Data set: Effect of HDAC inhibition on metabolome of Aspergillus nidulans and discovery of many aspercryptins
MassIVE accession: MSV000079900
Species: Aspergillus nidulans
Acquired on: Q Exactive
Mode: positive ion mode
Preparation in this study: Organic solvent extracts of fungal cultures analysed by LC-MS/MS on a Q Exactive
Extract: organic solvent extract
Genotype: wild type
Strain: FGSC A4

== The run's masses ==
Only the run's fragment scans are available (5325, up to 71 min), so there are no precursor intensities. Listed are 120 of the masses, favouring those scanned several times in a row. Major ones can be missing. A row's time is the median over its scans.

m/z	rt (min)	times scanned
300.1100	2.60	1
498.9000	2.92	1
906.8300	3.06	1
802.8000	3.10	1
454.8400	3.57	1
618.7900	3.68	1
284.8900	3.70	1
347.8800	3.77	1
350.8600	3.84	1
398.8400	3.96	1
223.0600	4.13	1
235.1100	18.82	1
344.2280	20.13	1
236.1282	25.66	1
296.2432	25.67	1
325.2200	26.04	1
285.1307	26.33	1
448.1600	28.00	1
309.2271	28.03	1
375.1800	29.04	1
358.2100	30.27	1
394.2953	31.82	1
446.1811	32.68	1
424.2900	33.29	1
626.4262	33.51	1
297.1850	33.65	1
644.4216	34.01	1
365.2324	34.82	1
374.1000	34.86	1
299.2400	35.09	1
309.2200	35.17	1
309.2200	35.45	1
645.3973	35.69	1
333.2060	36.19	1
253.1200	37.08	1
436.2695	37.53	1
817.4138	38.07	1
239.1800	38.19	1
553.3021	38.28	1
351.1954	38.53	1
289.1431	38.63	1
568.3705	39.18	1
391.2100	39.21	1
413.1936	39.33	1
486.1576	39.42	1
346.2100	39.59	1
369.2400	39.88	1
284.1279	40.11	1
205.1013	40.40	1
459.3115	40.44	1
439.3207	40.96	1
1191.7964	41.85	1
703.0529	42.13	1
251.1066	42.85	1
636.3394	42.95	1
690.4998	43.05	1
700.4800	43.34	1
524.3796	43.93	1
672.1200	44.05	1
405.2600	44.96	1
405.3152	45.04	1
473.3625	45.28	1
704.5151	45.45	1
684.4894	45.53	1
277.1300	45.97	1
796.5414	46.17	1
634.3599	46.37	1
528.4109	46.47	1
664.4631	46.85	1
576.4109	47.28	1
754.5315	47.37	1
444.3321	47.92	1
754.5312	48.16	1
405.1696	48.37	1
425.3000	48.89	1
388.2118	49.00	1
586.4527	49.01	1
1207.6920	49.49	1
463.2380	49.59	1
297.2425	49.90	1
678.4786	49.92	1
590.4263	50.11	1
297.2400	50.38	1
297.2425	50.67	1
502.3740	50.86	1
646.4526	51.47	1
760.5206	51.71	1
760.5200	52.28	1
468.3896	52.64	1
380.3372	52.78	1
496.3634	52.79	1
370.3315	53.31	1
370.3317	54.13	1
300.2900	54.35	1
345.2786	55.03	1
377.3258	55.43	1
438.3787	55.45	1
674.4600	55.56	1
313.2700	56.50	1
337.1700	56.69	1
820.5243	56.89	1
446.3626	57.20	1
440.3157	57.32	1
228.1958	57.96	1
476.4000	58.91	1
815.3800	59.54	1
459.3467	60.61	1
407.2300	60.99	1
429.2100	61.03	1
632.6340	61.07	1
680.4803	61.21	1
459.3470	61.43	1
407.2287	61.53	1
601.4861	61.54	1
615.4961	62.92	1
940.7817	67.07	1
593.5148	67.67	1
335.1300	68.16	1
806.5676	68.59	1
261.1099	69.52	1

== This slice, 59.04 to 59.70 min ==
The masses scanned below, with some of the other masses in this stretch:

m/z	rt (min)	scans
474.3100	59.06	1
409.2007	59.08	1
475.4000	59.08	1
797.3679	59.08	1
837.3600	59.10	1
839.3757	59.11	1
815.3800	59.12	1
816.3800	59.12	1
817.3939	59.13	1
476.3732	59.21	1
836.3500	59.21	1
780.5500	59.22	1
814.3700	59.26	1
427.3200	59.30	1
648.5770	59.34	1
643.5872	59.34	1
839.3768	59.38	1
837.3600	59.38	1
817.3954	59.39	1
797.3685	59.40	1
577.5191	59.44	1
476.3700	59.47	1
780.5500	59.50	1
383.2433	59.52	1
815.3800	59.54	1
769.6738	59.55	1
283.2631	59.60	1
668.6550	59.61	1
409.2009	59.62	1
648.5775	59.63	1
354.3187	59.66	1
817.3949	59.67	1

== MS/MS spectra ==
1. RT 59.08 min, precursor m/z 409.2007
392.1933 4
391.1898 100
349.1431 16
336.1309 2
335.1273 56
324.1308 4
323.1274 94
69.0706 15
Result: C25H29O5+; most likely C25H28O5 as [M+H]+. No structure assigned.

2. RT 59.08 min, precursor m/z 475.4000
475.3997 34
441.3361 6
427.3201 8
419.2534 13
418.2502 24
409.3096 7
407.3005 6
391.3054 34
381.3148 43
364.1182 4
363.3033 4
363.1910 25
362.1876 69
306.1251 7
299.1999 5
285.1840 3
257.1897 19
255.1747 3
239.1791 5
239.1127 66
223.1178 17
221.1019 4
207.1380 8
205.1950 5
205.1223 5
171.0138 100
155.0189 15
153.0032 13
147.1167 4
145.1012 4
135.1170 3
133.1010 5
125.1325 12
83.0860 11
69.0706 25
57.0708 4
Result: By mass alone: 133.1010 C10H13+, 125.1325 C9H17+, 83.0860 C6H11+, 69.0706 C5H9+. No formula scored well. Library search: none.

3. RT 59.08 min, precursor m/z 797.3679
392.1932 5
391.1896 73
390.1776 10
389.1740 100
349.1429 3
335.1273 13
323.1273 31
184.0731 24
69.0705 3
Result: Ion formula probably C50H53O9+.

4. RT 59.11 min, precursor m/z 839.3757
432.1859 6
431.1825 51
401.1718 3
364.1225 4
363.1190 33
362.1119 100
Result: Ion formula probably C50H56NaO10+.

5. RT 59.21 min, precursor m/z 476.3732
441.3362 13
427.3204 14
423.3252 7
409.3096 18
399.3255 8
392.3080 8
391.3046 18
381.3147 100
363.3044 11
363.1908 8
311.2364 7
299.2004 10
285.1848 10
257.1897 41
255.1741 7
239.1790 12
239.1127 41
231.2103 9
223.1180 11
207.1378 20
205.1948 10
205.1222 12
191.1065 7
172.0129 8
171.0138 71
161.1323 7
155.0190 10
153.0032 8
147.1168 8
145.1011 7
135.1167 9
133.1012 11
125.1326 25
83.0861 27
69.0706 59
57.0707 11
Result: C29H50NO4+; most likely C29H46O4 as [M+NH4]+. No structure assigned.

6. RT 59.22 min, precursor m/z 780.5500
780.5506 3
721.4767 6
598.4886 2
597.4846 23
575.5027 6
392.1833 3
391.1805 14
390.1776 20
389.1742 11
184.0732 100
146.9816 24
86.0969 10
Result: Ion formula probably C42H80NNaO8P+. Class: Glycerophospholipids.
Assigned peaks: 780.5506 = C42H80NNaO8P+ precursor; 575.5027 = C35H68NaO4+; 146.9816 = C2H5NaO4P+; 86.0969 = C5H12N+

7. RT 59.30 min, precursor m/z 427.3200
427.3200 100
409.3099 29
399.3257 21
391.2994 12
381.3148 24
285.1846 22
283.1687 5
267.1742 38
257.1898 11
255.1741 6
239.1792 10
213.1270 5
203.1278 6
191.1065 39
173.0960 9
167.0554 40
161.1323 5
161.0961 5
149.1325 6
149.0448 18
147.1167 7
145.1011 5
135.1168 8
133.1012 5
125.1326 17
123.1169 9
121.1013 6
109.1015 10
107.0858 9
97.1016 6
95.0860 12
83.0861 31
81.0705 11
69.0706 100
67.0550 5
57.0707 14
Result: C28H43O3+; most likely C28H42O3 as [M+H]+. No structure assigned. Class: Steroids and steroid derivatives.
Structure candidates for C28H42O3 [M+H]+, most likely first: 7% 5,8-Epidioxyergosta-6,9(11),22-trien-3-ol, CC(C)C(C)C=CC(C)C1CCC2C34C=CC5(CC(O)CCC5(C)C3=CCC12C)OO4; 6% CC(C)C(C)C=CC(C)C1CCC2C3C(=O)C4OC45CC(O)CCC5(C)C3=CCC12C; 87% other
Assigned peaks: 427.3200 = C28H43O3+ precursor; 409.3099 = C28H41O2+; 399.3257 = C27H43O2+; 391.2994 = C28H39O+; 381.3148 = C27H41O+; 285.1846 = C19H25O2+; 267.1742 = C19H23O+; 257.1898 = C18H25O+; 255.1741 = C18H23O+; 239.1792 = C18H23+; 213.1270 = C15H17O+; 191.1065 = C12H15O2+; 173.0960 = C12H13O+; 161.1323 = C12H17+; 161.0961 = C11H13O+; 149.1325 = C11H17+; 147.1167 = C11H15+; 145.1011 = C11H13+; 135.1168 = C10H15+; 133.1012 = C10H13+; 125.1326 = C9H17+; 123.1169 = C9H15+; 121.1013 = C9H13+; 109.1015 = C8H13+; 107.0858 = C8H11+; 97.1016 = C7H13+; 95.0860 = C7H11+; 83.0861 = C6H11+; 81.0705 = C6H9+; 69.0706 = C5H9+; 67.0550 = C5H7+; 57.0707 = C4H9+

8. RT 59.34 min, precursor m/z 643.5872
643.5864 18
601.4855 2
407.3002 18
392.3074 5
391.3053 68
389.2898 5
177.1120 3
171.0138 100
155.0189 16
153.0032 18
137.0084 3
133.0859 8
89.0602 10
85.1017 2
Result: By mass alone: 133.0859 C6H13O3+, 89.0602 C4H9O2+. No formula scored well. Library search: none.

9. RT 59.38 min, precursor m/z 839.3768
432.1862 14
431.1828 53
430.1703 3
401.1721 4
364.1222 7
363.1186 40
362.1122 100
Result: Ion formula probably C50H56NaO10+.
Assigned peaks: 431.1828 = C25H28NaO5+; 401.1721 = C24H26NaO4+; 363.1186 = C29H15+; 362.1122 = C20H19NaO5+•

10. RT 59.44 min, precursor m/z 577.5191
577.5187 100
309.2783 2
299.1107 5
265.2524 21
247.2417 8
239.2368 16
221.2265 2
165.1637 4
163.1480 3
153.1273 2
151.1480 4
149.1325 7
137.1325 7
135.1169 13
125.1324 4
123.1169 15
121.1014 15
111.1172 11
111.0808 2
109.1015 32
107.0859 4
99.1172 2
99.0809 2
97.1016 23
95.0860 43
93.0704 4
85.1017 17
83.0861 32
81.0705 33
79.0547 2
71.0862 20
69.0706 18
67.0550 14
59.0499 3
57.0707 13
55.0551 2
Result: Ion formula probably C37H69O4+.
Assigned peaks: 577.5187 = C37H69O4+ precursor; 265.2524 = C18H33O+; 239.2368 = C16H31O+; 221.2265 = C16H29+; 165.1637 = C12H21+; 163.1480 = C12H19+; 151.1480 = C11H19+; 149.1325 = C11H17+; 137.1325 = C10H17+; 135.1169 = C10H15+; 125.1324 = C9H17+; 123.1169 = C9H15+; 121.1014 = C9H13+; 111.1172 = C8H15+; 111.0808 = C7H11O+; 109.1015 = C8H13+; 107.0859 = C8H11+; 97.1016 = C7H13+; 95.0860 = C7H11+; 93.0704 = C7H9+; 85.1017 = C6H13+; 83.0861 = C6H11+; 81.0705 = C6H9+; 71.0862 = C5H11+; 69.0706 = C5H9+; 67.0550 = C5H7+; 59.0499 = C3H7O+; 57.0707 = C4H9+; 55.0551 = C4H7+

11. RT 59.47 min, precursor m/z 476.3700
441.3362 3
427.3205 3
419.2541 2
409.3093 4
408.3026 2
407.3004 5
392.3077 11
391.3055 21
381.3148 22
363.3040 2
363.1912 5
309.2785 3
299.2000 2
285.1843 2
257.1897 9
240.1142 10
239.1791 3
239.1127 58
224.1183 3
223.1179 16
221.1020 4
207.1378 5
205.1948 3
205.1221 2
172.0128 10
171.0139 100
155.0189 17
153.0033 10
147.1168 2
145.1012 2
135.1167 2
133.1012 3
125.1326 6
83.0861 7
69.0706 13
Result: By mass alone: 125.1326 C9H17+, 83.0861 C6H11+, 69.0706 C5H9+. No formula scored well. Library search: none.

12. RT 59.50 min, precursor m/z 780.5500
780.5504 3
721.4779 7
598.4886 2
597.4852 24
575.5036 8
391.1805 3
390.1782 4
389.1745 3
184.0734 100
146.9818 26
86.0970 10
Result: Ion formula probably C42H80NNaO8P+. Class: Glycerophospholipids.
Assigned peaks: 780.5504 = C42H80NNaO8P+ precursor; 721.4779 = C39H71NaO8P+; 146.9818 = C2H5NaO4P+; 86.0970 = C5H12N+

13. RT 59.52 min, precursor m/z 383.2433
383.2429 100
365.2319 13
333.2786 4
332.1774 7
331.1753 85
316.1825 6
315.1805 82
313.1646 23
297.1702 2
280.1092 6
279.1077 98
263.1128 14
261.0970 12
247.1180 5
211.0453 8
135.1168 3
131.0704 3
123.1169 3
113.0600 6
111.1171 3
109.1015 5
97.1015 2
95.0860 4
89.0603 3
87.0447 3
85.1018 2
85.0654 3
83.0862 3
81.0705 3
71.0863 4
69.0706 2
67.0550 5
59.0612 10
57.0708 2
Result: Mass differences fit C5H8 to 315.1805. By mass alone: 113.0600 C6H9O2+, 109.1015 C8H13+, 67.0550 C5H7+. No formula scored well. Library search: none.

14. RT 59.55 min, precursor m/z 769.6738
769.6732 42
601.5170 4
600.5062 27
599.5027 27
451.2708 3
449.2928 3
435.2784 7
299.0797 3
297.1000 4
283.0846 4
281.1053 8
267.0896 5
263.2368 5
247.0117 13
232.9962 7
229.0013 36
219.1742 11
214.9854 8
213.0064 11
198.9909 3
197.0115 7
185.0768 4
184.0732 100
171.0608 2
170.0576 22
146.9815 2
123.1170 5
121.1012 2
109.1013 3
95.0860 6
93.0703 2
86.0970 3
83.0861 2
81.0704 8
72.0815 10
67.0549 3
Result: By mass alone: 95.0860 C7H11+, 81.0704 C6H9+, 72.0815 C4H10N+. No formula scored well. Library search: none.

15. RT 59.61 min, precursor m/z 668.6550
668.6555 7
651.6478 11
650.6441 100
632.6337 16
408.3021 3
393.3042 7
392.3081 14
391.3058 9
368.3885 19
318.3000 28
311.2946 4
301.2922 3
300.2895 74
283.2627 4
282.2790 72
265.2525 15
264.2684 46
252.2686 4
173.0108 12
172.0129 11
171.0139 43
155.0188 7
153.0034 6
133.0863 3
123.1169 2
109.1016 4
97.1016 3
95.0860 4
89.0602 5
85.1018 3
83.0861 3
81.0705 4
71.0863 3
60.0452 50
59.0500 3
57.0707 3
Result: A weak lead: Cer 42:0;O3, C42H85NO4, [M+H]+.
Assigned peaks: 668.6555 = C42H86NO4+ precursor; 650.6441 = C42H84NO3+; 632.6337 = C42H82NO2+; 368.3885 = C24H50NO+; 318.3000 = C18H40NO3+; 300.2895 = C18H38NO2+; 282.2790 = C18H36NO+; 265.2525 = C18H33O+; 264.2684 = C18H34N+; 252.2686 = C17H34N+; 60.0452 = C2H6NO+

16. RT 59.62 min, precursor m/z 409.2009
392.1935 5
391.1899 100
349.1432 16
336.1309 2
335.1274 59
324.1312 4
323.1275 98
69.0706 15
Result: C25H29O5+; most likely C25H28O5 as [M+H]+. No structure assigned.

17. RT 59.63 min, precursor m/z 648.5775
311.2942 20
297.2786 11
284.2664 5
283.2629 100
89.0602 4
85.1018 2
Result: Tentative formulas, best first: C37H78NO7+, score 0.85. Assuming C37H78NO7+: peaks explained: 311.2942 C20H39O2+, 297.2786 C19H37O2+, 283.2629 C18H35O2+. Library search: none.

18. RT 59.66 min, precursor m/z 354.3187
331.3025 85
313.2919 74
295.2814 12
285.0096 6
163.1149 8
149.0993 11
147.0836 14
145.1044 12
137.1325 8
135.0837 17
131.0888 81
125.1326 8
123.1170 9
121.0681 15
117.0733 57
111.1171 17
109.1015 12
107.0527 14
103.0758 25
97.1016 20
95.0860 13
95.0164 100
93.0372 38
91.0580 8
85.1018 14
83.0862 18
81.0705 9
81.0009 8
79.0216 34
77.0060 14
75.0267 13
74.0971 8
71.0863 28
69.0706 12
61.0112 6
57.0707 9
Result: By mass alone: 137.1325 C10H17+, 125.1326 C9H17+, 123.1170 C9H15+, 111.1171 C8H15+, 109.1015 C8H13+, 103.0758 C5H11O2+, 97.1016 C7H13+, 95.0860 C7H11+, 85.1018 C6H13+, 83.0862 C6H11+, 81.0705 C6H9+, 74.0971 C4H12N+, 71.0863 C5H11+, 69.0706 C5H9+. No formula scored well. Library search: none.

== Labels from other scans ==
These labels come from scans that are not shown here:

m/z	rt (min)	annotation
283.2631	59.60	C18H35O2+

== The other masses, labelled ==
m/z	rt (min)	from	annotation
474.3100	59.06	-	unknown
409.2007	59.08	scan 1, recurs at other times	probably C25H28O5 [M+H]+ (perhaps background, or a peak's tail)
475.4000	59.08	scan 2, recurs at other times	unknown (perhaps background, or a peak's tail)
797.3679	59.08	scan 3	tentatively C50H53O9+
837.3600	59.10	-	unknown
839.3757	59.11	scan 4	tentatively C50H56NaO10+
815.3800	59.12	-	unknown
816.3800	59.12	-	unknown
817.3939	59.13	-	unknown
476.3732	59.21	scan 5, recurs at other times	probably C29H46O4 [M+NH4]+ (perhaps background, or a peak's tail)
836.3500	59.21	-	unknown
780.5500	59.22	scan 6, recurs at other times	tentatively C42H80NNaO8P+ (perhaps background, or a peak's tail)
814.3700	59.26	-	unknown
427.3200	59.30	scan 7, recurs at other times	probably C28H42O3 [M+H]+ (perhaps background, or a peak's tail)
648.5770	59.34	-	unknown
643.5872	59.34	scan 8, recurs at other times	unknown (perhaps background, or a peak's tail)
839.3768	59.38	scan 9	tentatively C50H56NaO10+
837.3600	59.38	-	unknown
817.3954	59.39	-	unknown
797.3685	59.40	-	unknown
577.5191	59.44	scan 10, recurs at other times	tentatively C37H69O4+ (perhaps background, or a peak's tail)
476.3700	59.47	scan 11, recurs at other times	unknown (perhaps background, or a peak's tail)
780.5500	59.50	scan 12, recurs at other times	tentatively C42H80NNaO8P+ (perhaps background, or a peak's tail)
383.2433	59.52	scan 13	unknown
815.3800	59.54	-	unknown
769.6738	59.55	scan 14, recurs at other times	unknown (perhaps background, or a peak's tail)
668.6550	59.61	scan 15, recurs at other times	tentatively Cer 42:0;O3, C42H85NO4 [M+H]+ (perhaps background, or a peak's tail)
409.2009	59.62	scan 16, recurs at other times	probably C25H28O5 [M+H]+ (perhaps background, or a peak's tail)
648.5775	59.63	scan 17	unknown
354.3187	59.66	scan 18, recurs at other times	unknown (perhaps background, or a peak's tail)
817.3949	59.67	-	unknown